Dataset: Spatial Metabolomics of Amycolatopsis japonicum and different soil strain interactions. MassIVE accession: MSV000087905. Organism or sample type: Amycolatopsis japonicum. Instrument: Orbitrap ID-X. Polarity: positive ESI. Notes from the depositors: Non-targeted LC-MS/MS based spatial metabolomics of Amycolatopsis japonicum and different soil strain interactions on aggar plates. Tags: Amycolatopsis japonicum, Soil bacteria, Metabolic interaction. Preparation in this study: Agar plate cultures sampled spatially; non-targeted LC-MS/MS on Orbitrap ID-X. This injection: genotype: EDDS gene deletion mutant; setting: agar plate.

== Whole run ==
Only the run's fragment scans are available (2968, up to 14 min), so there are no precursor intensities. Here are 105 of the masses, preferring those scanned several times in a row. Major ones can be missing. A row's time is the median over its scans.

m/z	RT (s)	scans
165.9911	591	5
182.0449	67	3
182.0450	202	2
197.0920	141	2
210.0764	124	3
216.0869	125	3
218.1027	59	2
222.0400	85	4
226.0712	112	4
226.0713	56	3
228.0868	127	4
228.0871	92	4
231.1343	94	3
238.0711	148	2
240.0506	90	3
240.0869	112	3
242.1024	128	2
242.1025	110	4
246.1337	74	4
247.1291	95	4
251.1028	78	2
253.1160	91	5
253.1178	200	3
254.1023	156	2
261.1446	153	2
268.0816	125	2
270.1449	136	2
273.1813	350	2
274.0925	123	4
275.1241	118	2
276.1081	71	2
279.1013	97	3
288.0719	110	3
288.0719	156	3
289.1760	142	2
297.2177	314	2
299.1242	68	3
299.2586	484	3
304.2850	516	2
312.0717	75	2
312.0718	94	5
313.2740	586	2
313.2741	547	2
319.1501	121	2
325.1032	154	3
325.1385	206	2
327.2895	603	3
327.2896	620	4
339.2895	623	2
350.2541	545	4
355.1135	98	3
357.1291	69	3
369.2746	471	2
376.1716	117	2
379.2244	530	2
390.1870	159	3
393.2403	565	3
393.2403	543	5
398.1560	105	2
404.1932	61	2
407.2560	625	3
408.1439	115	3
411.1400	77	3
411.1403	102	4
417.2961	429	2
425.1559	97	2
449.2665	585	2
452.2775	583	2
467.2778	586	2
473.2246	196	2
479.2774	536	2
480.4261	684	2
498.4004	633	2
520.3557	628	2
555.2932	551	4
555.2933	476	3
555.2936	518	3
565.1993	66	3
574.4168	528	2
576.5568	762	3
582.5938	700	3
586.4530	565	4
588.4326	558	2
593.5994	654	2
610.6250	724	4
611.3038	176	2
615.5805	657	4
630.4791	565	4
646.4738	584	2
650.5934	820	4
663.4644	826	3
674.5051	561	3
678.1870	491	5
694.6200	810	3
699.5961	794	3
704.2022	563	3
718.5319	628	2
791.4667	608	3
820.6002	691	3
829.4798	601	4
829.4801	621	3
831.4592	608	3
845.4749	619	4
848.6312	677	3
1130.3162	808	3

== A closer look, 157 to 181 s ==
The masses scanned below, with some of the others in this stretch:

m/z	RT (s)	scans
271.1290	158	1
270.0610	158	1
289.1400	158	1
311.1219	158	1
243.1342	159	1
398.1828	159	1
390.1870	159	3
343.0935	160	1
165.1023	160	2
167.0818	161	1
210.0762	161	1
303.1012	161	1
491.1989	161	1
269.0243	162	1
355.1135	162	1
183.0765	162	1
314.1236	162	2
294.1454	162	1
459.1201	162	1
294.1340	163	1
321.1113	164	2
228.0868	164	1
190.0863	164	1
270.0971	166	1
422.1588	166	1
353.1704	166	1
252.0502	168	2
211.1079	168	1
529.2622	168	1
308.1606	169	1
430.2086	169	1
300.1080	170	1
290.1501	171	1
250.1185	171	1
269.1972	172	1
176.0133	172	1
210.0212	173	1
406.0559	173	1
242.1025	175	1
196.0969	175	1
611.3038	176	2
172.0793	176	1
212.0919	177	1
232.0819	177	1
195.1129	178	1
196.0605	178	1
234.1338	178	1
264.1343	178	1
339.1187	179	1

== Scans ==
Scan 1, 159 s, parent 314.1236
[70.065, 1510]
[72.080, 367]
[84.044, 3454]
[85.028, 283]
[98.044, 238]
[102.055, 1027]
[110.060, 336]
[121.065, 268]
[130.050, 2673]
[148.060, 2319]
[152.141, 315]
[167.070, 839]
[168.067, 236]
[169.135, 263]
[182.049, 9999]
Ion formula probably C14H20NO7+. Confidence 0.64.
Annotated peaks:
- 70.065 = C4H8N+
- 84.044 = C4H6NO+
- 102.055 = C4H8NO2+
- 130.050 = C5H8NO3+ (C9H12O4 lost)
- 148.060 = C5H10NO4+ (C9H10O3 lost)
- 167.070 = C9H11O3+ (C5H9NO4 lost)

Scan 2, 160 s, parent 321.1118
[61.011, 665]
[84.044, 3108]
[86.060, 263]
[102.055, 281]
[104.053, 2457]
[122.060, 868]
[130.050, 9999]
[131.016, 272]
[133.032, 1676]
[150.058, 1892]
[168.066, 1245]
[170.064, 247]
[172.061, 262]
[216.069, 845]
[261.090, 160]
C12H21N2O6S+; most likely C12H20N2O6S as [M+H]+. No structure assigned. Confidence 1.00.
Annotated peaks:
- 61.011 = C2H5S+
- 84.044 = C4H6NO+
- 104.053 = C4H10NS+
- 122.060 = C7H8NO+ (C5H13NO5S lost)
- 130.050 = C5H8NO3+ (C7H13NO3S lost)
- 133.032 = C5H9O2S+ (C7H12N2O4 lost)
- 150.058 = C5H12NO2S+ (C7H9NO4 lost)
- 168.066 = C8H10NO3+ (C4H11NO3S lost)
- 216.069 = C9H14NO3S+ (C3H7NO3 lost)
Possible structures for C12H20N2O6S [M+H]+ (probability):
- CSCCC(NC(=O)CCC(NC(C)=O)C(=O)O)C(=O)O (in silico), p=0.22
- other, p=0.78

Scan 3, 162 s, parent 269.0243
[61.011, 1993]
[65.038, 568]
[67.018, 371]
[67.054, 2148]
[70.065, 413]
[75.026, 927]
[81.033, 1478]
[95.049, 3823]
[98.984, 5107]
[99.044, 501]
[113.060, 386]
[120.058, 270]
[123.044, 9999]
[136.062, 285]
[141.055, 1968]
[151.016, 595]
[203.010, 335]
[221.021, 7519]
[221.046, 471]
Losses from the precursor: CH4S to 221.021. Fragments with one fitting formula: 123.044 C7H7O2+, 99.044 C5H7O2+, 95.049 C6H7O+, 81.033 C5H5O+, 67.054 C5H7+, 65.038 C5H5+. Ranked ion formulas (unconfirmed): C8H14O6PS+, score 0.18. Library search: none.

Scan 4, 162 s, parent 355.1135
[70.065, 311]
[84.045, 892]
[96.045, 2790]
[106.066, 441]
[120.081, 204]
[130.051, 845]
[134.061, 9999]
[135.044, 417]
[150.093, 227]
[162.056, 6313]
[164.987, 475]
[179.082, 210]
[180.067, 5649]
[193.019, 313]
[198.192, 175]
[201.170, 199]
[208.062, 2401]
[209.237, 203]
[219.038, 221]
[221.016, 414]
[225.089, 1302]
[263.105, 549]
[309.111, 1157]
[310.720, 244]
Fragments with one fitting formula: 96.045 C5H6NO+, 84.045 C4H6NO+. No confident formula. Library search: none.

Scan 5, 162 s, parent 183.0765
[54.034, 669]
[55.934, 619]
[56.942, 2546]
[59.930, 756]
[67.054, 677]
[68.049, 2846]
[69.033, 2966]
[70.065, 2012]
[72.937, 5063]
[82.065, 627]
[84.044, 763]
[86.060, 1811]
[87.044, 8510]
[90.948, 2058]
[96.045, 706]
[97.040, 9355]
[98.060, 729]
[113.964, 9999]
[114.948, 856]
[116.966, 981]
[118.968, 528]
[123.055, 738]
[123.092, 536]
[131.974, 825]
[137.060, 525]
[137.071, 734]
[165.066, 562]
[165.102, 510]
Ion formula C8H11N2O3+; adduct and structure open. Confidence 0.97.
Annotated peaks:
- 54.034 = C3H4N+ (C5H7NO3 lost)
- 67.054 = C5H7+ (C3H4N2O3 lost)
- 68.049 = C4H6N+ (C4H5NO3 lost)
- 69.033 = C4H5O+ (C4H6N2O2 lost)
- 70.065 = C4H8N+ (C4H3NO3 lost)
- 82.065 = C5H8N+ (C3H3NO3 lost)
- 84.044 = C4H6NO+ (C4H5NO2 lost)
- 86.060 = C4H8NO+ (C4H3NO2 lost)
- 87.044 = C4H7O2+ (C4H4N2O lost)
- 96.045 = C5H6NO+ (C3H5NO2 lost)
- 97.040 = C4H5N2O+ (C4H6O2 lost)
- 98.060 = C5H8NO+ (C3H3NO2 lost)
- 123.055 = C6H7N2O+ (C2H4O2 lost)
- 137.071 = C7H9N2O+ (CH2O2 lost)
- 165.066 = C8H9N2O2+ (H2O lost)

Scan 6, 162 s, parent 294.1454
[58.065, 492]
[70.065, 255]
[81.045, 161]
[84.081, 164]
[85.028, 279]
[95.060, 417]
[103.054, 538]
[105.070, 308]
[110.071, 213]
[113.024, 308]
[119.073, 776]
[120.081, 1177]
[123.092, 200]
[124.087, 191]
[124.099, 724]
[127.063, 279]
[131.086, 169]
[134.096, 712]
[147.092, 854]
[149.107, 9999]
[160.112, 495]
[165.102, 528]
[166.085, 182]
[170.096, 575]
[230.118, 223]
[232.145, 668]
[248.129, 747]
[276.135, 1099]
Ion formula probably C14H20N3O4+. Confidence 0.63.
Annotated peaks:
- 58.065 = C3H8N+
- 95.060 = C5H7N2+ (C9H13NO4 lost)
- 103.054 = C8H7+ (C6H13N3O4 lost)
- 120.081 = C8H10N+ (C6H10N2O4 lost)
- 134.096 = C9H12N+ (C5H8N2O4 lost)
- 147.092 = C9H11N2+ (C5H9NO4 lost)
- 149.107 = C9H13N2+ (C5H7NO4 lost)
- 160.112 = C11H14N+ (C3H6N2O4 lost)
- 165.102 = C9H13N2O+ (C5H7NO3 lost)
- 170.096 = C12H12N+ (C2H8N2O4 lost)
- 276.135 = C14H18N3O3+ (H2O lost)

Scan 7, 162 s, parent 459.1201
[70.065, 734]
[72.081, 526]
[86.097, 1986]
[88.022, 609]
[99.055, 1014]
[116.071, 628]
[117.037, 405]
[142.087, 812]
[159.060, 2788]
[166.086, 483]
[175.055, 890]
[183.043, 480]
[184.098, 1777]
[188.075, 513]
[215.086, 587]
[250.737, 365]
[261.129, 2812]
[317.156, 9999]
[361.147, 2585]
Ion formula C15H28N2O10PS+; adduct and structure open.

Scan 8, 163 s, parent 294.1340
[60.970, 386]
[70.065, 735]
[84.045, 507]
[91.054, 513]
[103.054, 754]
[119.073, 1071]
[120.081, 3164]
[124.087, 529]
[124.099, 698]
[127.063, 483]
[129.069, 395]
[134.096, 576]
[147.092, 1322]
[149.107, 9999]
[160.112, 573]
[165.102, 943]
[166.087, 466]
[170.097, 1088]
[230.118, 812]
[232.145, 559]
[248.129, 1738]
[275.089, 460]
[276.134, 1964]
C15H20NO5+; most likely C15H19NO5 as [M+H]+. No structure assigned. Some main peaks are unassigned, so the spectrum may be mixed.

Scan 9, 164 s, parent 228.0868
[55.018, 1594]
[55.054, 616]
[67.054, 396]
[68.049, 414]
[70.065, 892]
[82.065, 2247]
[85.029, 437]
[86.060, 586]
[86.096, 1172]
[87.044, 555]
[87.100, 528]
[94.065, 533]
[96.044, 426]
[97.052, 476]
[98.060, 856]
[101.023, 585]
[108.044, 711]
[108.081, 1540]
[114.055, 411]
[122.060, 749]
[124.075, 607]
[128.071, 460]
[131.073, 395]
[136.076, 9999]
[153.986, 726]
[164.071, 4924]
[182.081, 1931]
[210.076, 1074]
Ion formula C10H14NO5+; adduct and structure open. Confidence 1.00.
Annotated peaks:
- 55.018 = C3H3O+ (C7H11NO4 lost)
- 55.054 = C4H7+ (C6H7NO5 lost)
- 68.049 = C4H6N+ (C6H8O5 lost)
- 70.065 = C4H8N+ (C6H6O5 lost)
- 82.065 = C5H8N+ (C5H6O5 lost)
- 85.029 = C4H5O2+ (C6H9NO3 lost)
- 86.060 = C4H8NO+ (C6H6O4 lost)
- 87.044 = C4H7O2+ (C6H7NO3 lost)
- 94.065 = C6H8N+ (C4H6O5 lost)
- 96.044 = C5H6NO+ (C5H8O4 lost)
- 98.060 = C5H8NO+ (C5H6O4 lost)
- 101.023 = C4H5O3+ (C6H9NO2 lost)
- 108.044 = C6H6NO+ (C4H8O4 lost)
- 108.081 = C7H10N+ (C3H4O5 lost)
- 114.055 = C5H8NO2+ (C5H6O3 lost)
- 122.060 = C7H8NO+ (C3H6O4 lost)
- 124.075 = C7H10NO+ (C3H4O4 lost)
- 128.071 = C6H10NO2+ (C4H4O3 lost)
- 136.076 = C8H10NO+ (C2H4O4 lost)
- 164.071 = C9H10NO2+ (CH2O2 + H2O lost)
- 182.081 = C9H12NO3+ (CH2O2 lost)
- 210.076 = C10H12NO4+ (H2O lost)

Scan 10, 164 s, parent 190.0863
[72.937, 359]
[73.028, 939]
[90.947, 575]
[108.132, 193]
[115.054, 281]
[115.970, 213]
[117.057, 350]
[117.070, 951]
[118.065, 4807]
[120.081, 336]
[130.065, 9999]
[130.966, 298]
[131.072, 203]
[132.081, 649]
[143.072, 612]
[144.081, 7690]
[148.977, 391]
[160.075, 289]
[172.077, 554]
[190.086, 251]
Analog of Indolelactic acid (O=C(O)C(O)Cc1c[nH]c2ccccc12); mass difference -15.9949, -O. Ion C11H12NO2+, neutral C11H11NO2. The link is tentative.
Annotated peaks:
- 115.054 = C9H7+ (C2H5NO2 lost)
- 117.070 = C9H9+ (C2H3NO2 lost)
- 118.065 = C8H8N+ (C3H4O2 lost)
- 130.065 = C9H8N+ (C2H4O2 lost)
- 132.081 = C9H10N+ (C2H2O2 lost)
- 144.081 = C10H10N+ (CH2O2 lost)
- 160.075 = C10H10NO+ (CH2O lost)
- 190.086 = C11H12NO2+ precursor

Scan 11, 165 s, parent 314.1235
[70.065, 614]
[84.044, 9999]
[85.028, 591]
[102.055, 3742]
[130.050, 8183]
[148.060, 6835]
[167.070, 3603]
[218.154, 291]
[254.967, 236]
Ion formula C14H20NO7+; adduct and structure open. Confidence 1.00. Class: Carboxylic acids and derivatives.
Annotated peaks:
- 70.065 = C4H8N+
- 84.044 = C4H6NO+
- 85.028 = C4H5O2+
- 102.055 = C4H8NO2+
- 130.050 = C5H8NO3+ (C9H12O4 lost)
- 148.060 = C5H10NO4+ (C9H10O3 lost)
- 167.070 = C9H11O3+ (C5H9NO4 lost)

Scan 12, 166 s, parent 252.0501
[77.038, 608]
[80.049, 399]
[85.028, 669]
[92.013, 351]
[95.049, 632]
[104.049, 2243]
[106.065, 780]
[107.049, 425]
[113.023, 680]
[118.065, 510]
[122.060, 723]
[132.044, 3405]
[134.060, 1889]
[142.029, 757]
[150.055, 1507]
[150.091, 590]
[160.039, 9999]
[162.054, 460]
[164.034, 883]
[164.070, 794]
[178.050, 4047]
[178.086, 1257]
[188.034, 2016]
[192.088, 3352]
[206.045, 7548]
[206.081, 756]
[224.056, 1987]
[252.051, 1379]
C11H10NO6+; most likely C11H9NO6 as [M+H]+. No structure assigned. Confidence 0.94.
Annotated peaks:
- 77.038 = C6H5+ (C5H5NO6 lost)
- 85.028 = C4H5O2+ (C7H5NO4 lost)
- 95.049 = C6H7O+ (C5H3NO5 lost)
- 104.049 = C7H6N+ (C4H4O6 lost)
- 106.065 = C7H8N+ (C4H2O6 lost)
- 107.049 = C7H7O+ (C4H3NO5 lost)
- 113.023 = C5H5O3+ (C6H5NO3 lost)
- 118.065 = C8H8N+ (C3H2O6 lost)
- 122.060 = C7H8NO+ (C4H2O5 lost)
- 132.044 = C8H6NO+ (C3H4O5 lost)
- 134.060 = C8H8NO+ (C3H2O5 lost)
- 150.055 = C8H8NO2+ (C3H2O4 lost)
- 160.039 = C9H6NO2+ (C2H4O4 lost)
- 162.054 = C9H8NO2+ (C2H2O4 lost)
- 164.034 = C8H6NO3+ (C3H4O3 lost)
- 164.070 = C9H10NO2+ (C2O4 lost)
- 178.050 = C9H8NO3+ (C2H2O3 lost)
- 188.034 = C10H6NO3+ (CH2O2 + H2O lost)
- 206.045 = C10H8NO4+ (CH2O2 lost)
- 224.056 = C10H10NO5+ (CO lost)
- 252.051 = C11H10NO6+ precursor

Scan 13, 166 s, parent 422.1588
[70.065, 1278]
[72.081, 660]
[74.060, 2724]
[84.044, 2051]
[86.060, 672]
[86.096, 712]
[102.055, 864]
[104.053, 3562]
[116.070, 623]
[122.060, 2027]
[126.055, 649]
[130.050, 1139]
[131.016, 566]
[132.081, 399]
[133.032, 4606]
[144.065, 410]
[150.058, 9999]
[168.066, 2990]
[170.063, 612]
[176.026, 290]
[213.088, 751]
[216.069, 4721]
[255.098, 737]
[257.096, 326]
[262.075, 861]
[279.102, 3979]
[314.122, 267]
C16H28N3O8S+; most likely C16H27N3O8S as [M+H]+. No structure assigned. Confidence 0.86.
Annotated peaks:
- 70.065 = C4H8N+
- 72.081 = C4H10N+
- 74.060 = C3H8NO+
- 84.044 = C4H6NO+
- 86.060 = C4H8NO+
- 86.096 = C5H12N+
- 102.055 = C4H8NO2+
- 104.053 = C4H10NS+
- 116.070 = C5H10NO2+
- 122.060 = C7H8NO+
- 126.055 = C6H8NO2+
- 130.050 = C5H8NO3+
- 131.016 = C5H7O2S+
- 133.032 = C5H9O2S+
- 144.065 = C6H10NO3+
- 150.058 = C5H12NO2S+
- 168.066 = C8H10NO3+
- 170.063 = C8H12NOS+
- 216.069 = C9H14NO3S+
- 255.098 = C11H15N2O5+ (C5H13NO3S lost)
- 262.075 = C10H16NO5S+ (C6H12N2O3 lost)

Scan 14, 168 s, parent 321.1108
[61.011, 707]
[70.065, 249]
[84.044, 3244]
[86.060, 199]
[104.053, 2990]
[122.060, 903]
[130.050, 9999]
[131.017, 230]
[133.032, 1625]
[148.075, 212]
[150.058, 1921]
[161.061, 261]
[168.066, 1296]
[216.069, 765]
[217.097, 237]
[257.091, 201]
C12H21N2O6S+; most likely C12H20N2O6S as [M+H]+. No structure assigned. Confidence 1.00.
Annotated peaks:
- 61.011 = C2H5S+
- 84.044 = C4H6NO+
- 104.053 = C4H10NS+
- 122.060 = C7H8NO+ (C5H13NO5S lost)
- 130.050 = C5H8NO3+ (C7H13NO3S lost)
- 133.032 = C5H9O2S+ (C7H12N2O4 lost)
- 150.058 = C5H12NO2S+ (C7H9NO4 lost)
- 168.066 = C8H10NO3+ (C4H11NO3S lost)
- 216.069 = C9H14NO3S+ (C3H7NO3 lost)
Possible structures for C12H20N2O6S [M+H]+ (probability):
- CSCCC(NC(=O)CCC(NC(C)=O)C(=O)O)C(=O)O (in silico), p=0.22
- other, p=0.78

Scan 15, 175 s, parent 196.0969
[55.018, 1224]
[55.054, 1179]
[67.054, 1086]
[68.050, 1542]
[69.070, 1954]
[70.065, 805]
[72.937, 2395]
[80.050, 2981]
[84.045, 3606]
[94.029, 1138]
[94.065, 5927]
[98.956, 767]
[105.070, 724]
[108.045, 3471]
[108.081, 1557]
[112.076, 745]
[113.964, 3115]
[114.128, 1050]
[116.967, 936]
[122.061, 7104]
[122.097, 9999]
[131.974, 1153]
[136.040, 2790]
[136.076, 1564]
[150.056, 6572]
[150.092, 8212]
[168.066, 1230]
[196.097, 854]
Ion formula C10H14NO3+; adduct and structure open. Confidence 0.99.
Annotated peaks:
- 55.018 = C3H3O+ (C7H11NO2 lost)
- 55.054 = C4H7+ (C6H7NO3 lost)
- 67.054 = C5H7+ (C5H7NO3 lost)
- 68.050 = C4H6N+ (C6H8O3 lost)
- 69.070 = C5H9+ (C5H5NO3 lost)
- 70.065 = C4H8N+ (C6H6O3 lost)
- 80.050 = C5H6N+ (C5H8O3 lost)
- 84.045 = C4H6NO+ (C6H8O2 lost)
- 94.029 = C5H4NO+ (C5H10O2 lost)
- 94.065 = C6H8N+ (C4H6O3 lost)
- 105.070 = C8H9+ (C2H5NO3 lost)
- 108.045 = C6H6NO+ (C4H8O2 lost)
- 108.081 = C7H10N+ (C3H4O3 lost)
- 112.076 = C6H10NO+ (C4H4O2 lost)
- 122.061 = C7H8NO+ (C3H6O2 lost)
- 122.097 = C8H12N+ (C2H2O3 lost)
- 136.040 = C7H6NO2+ (C3H8O lost)
- 136.076 = C8H10NO+ (C2H4O2 lost)
- 150.056 = C8H8NO2+ (C2H6O lost)
- 168.066 = C8H10NO3+ (C2H4 lost)
- 196.097 = C10H14NO3+ precursor

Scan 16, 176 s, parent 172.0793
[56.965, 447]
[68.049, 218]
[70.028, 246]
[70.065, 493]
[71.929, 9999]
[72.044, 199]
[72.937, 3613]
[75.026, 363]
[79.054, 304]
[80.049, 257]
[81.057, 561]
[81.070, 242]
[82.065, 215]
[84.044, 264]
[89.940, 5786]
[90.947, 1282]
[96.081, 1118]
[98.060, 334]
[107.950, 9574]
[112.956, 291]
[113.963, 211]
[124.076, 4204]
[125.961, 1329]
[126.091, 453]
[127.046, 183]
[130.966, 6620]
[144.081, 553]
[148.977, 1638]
Losses from the precursor: CH4S to 124.076. Fragments with one fitting formula: 124.076 C7H10NO+, 96.081 C6H10N+. No confident formula. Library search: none.

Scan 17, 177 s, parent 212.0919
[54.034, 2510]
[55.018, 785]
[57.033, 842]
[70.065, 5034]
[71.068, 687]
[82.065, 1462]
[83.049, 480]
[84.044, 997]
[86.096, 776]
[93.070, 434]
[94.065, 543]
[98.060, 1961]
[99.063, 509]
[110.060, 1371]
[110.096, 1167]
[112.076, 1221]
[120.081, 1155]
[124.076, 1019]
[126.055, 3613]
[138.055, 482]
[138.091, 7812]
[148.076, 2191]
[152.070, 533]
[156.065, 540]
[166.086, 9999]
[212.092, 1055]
C10H14NO4+; most likely C10H13NO4 as [M+H]+. No structure assigned. Confidence 0.72.
Annotated peaks:
- 54.034 = C3H4N+ (C7H10O4 lost)
- 55.018 = C3H3O+ (C7H11NO3 lost)
- 57.033 = C3H5O+ (C7H9NO3 lost)
- 70.065 = C4H8N+ (C6H6O4 lost)
- 82.065 = C5H8N+ (C5H6O4 lost)
- 83.049 = C5H7O+ (C5H7NO3 lost)
- 84.044 = C4H6NO+ (C6H8O3 lost)
- 93.070 = C7H9+ (C3H5NO4 lost)
- 94.065 = C6H8N+ (C4H6O4 lost)
- 98.060 = C5H8NO+ (C5H6O3 lost)
- 110.060 = C6H8NO+ (C4H6O3 lost)
- 110.096 = C7H12N+ (C3H2O4 lost)
- 112.076 = C6H10NO+ (C4H4O3 lost)
- 120.081 = C8H10N+ (C2H4O4 lost)
- 124.076 = C7H10NO+ (C3H4O3 lost)
- 126.055 = C6H8NO2+ (C4H6O2 lost)
- 138.055 = C7H8NO2+ (C3H6O2 lost)
- 138.091 = C8H12NO+ (C2H2O3 lost)
- 148.076 = C9H10NO+ (CH2O2 + H2O lost)
- 152.070 = C8H10NO2+ (C2H4O2 lost)
- 156.065 = C7H10NO3+ (C3H4O lost)
- 166.086 = C9H12NO2+ (CH2O2 lost)
- 212.092 = C10H14NO4+ precursor

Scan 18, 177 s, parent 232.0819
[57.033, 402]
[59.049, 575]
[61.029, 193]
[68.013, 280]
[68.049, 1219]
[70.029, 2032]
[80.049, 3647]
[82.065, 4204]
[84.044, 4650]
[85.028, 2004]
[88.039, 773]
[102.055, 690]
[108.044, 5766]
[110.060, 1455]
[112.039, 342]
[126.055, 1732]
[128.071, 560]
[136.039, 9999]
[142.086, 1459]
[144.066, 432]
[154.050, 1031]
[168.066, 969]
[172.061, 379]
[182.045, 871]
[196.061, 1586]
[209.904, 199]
C9H14NO6+; most likely C9H13NO6 as [M+H]+. No structure assigned. Confidence 0.84.
Annotated peaks:
- 57.033 = C3H5O+ (C6H9NO5 lost)
- 59.049 = C3H7O+ (C6H7NO5 lost)
- 68.049 = C4H6N+ (C5H8O6 lost)
- 70.029 = C3H4NO+ (C6H10O5 lost)
- 80.049 = C5H6N+ (C4H8O6 lost)
- 82.065 = C5H8N+ (C4H6O6 lost)
- 84.044 = C4H6NO+ (C5H8O5 lost)
- 85.028 = C4H5O2+ (C5H9NO4 lost)
- 88.039 = C3H6NO2+ (C6H8O4 lost)
- 102.055 = C4H8NO2+ (C5H6O4 lost)
- 108.044 = C6H6NO+ (C3H8O5 lost)
- 110.060 = C6H8NO+ (C3H6O5 lost)
- 126.055 = C6H8NO2+ (C3H6O4 lost)
- 128.071 = C6H10NO2+ (C3H4O4 lost)
- 136.039 = C7H6NO2+
- 142.086 = C7H12NO2+ (C2H2O4 lost)
- 144.066 = C6H10NO3+ (C3H4O3 lost)
- 154.050 = C7H8NO3+ (C2H6O3 lost)
- 168.066 = C8H10NO3+ (CH2O2 + H2O lost)
- 182.045 = C8H8NO4+
- 196.061 = C9H10NO4+ (2 H2O lost)
Possible structures for C9H13NO6 [M+H]+ (probability):
- COC(=O)C(CC(=O)O)N1CC(O)CC1=O, p=0.14
- COC(=O)C=CNC(CCC(=O)O)C(=O)O (in silico), p=0.13
- other, p=0.73

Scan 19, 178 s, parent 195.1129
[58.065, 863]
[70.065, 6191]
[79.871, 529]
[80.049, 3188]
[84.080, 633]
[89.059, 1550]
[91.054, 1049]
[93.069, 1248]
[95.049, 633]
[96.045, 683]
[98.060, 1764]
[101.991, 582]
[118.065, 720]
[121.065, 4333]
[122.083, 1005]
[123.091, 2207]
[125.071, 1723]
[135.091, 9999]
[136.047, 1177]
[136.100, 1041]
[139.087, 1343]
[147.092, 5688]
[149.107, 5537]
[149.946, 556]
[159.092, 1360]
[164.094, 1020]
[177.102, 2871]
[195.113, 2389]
Ion formula C10H15N2O2+; adduct and structure open. Confidence 0.99.
Annotated peaks:
- 58.065 = C3H8N+ (C7H7NO2 lost)
- 70.065 = C4H8N+ (C6H7NO2 lost)
- 80.049 = C5H6N+ (C5H9NO2 lost)
- 84.080 = C5H10N+ (C5H5NO2 lost)
- 91.054 = C7H7+ (C3H8N2O2 lost)
- 93.069 = C7H9+ (C3H6N2O2 lost)
- 95.049 = C6H7O+ (C4H8N2O lost)
- 96.045 = C5H6NO+ (C5H9NO lost)
- 98.060 = C5H8NO+ (C5H7NO lost)
- 118.065 = C8H8N+ (C2H7NO2 lost)
- 121.065 = C8H9O+ (C2H6N2O lost)
- 122.083 = C7H10N2+•
- 123.091 = C7H11N2+ (C3H4O2 lost)
- 125.071 = C6H9N2O+ (C4H6O lost)
- 135.091 = C8H11N2+ (C2H4O2 lost)
- 136.100 = C8H12N2+•
- 139.087 = C7H11N2O+ (C3H4O lost)
- 147.092 = C9H11N2+ (CH4O2 lost)
- 149.107 = C9H13N2+ (CH2O2 lost)
- 159.092 = C10H11N2+ (2 H2O lost)
- 164.094 = C9H12N2O+•
- 177.102 = C10H13N2O+ (H2O lost)
- 195.113 = C10H15N2O2+ precursor

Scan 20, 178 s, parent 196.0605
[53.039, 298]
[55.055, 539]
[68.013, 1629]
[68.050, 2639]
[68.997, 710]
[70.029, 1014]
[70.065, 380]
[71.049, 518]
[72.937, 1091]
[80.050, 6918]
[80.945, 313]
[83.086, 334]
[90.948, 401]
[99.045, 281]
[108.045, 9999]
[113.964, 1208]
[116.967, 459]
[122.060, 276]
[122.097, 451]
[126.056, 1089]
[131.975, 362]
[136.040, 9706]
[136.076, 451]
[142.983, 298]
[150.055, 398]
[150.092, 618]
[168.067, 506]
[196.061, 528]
Comes out with scan 18, and the two masses fit one molecule, C9H13NO6, as [M+H]+ there and [M+H-2H2O]+ here. So this ion is probably C9H10NO4+.
Annotated peaks:
- 55.055 = C4H7+ (C5H3NO4 lost)
- 68.013 = C3H2NO+ (C6H8O3 lost)
- 68.050 = C4H6N+ (C5H4O4 lost)
- 68.997 = C3HO2+ (C6H9NO2 lost)
- 70.029 = C3H4NO+ (C6H6O3 lost)
- 71.049 = C4H7O+ (C5H3NO3 lost)
- 80.050 = C5H6N+ (C4H4O4 lost)
- 108.045 = C6H6NO+ (C3H4O3 lost)
- 126.056 = C6H8NO2+ (C3H2O2 lost)
- 196.061 = C9H10NO4+ precursor

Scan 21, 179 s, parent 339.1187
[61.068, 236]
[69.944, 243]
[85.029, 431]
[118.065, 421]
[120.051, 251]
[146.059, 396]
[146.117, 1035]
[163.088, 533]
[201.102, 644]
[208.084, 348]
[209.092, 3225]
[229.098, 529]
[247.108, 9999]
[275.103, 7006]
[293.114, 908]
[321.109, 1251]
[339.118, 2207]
C15H19N2O7+; most likely C15H18N2O7 as [M+H]+. No structure assigned. Confidence 0.94.
Annotated peaks:
- 85.029 = C4H5O2+
- 118.065 = C8H8N+
- 201.102 = C12H13N2O+ (C3H6O6 lost)
- 209.092 = C10H13N2O3+ (C5H6O4 lost)
- 229.098 = C13H13N2O2+ (C2H6O5 lost)
- 247.108 = C13H15N2O3+ (C2H4O4 lost)
- 275.103 = C14H15N2O4+ (CH2O2 + H2O lost)
- 339.118 = C15H19N2O7+ precursor

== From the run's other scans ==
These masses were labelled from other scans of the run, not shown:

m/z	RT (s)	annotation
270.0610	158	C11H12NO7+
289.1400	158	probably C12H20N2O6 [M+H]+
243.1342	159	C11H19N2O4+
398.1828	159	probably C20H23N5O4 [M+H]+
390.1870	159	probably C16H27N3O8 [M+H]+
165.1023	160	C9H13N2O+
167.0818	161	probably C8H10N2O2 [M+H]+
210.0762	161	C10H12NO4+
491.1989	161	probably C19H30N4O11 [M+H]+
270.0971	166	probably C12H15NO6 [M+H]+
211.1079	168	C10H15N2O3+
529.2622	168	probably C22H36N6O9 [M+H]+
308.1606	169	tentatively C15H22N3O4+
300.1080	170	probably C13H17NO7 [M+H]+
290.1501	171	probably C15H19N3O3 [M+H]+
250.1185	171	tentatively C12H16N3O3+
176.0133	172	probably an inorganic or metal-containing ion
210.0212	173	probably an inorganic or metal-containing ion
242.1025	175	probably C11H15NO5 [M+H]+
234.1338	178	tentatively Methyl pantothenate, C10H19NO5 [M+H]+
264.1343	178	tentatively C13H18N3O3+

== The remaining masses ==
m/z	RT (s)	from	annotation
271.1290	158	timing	probably [M+H-H2O]+ of the molecule that gives 289.1400 (C12H20N2O6)
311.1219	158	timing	probably [M+Na]+ of the molecule that gives 289.1400 (C12H20N2O6)
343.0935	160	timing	probably [M+Na]+ of the molecule that gives 321.1113 (C12H20N2O6S)
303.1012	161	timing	probably [M+H-H2O]+ of the molecule that gives 321.1113 (C12H20N2O6S)
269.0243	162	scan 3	unknown
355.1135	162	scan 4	unknown
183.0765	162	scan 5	C8H11N2O3+
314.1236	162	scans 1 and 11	tentatively C14H20NO7+
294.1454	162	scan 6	tentatively C14H20N3O4+
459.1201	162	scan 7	probably C15H28N2O10PS+
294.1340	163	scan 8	probably C15H19NO5 [M+H]+ (the spectrum may be mixed)
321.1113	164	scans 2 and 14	probably C12H20N2O6S [M+H]+
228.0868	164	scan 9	C10H14NO5+
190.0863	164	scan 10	C11H12NO2+
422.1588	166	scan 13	probably C16H27N3O8S [M+H]+
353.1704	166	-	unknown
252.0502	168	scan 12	probably C11H9NO6 [M+H]+
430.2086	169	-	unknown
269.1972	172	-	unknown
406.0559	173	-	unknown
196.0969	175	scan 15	C10H14NO3+
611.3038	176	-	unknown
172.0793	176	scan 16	unknown
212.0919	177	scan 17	probably C10H13NO4 [M+H]+
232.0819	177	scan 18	probably C9H13NO6 [M+H]+
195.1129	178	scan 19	C10H15N2O2+
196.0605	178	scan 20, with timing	probably [M+H-2H2O]+ of the molecule that gives 232.0819 (C9H13NO6)
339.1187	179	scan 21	probably C15H18N2O7 [M+H]+

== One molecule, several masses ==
- At 158 s, 3 masses probably come from one molecule, C12H20N2O6: 289.1400 [M+H]+, 311.1219 [M+Na]+ and 271.1290 [M+H-H2O]+.
- At 164 s, 3 masses probably come from one molecule, C12H20N2O6S: 321.1113 [M+H]+, 343.0935 [M+Na]+ and 303.1012 [M+H-H2O]+.
- At 177 s, 2 masses probably come from one molecule, C9H13NO6: 232.0819 [M+H]+ and 196.0605 [M+H-2H2O]+.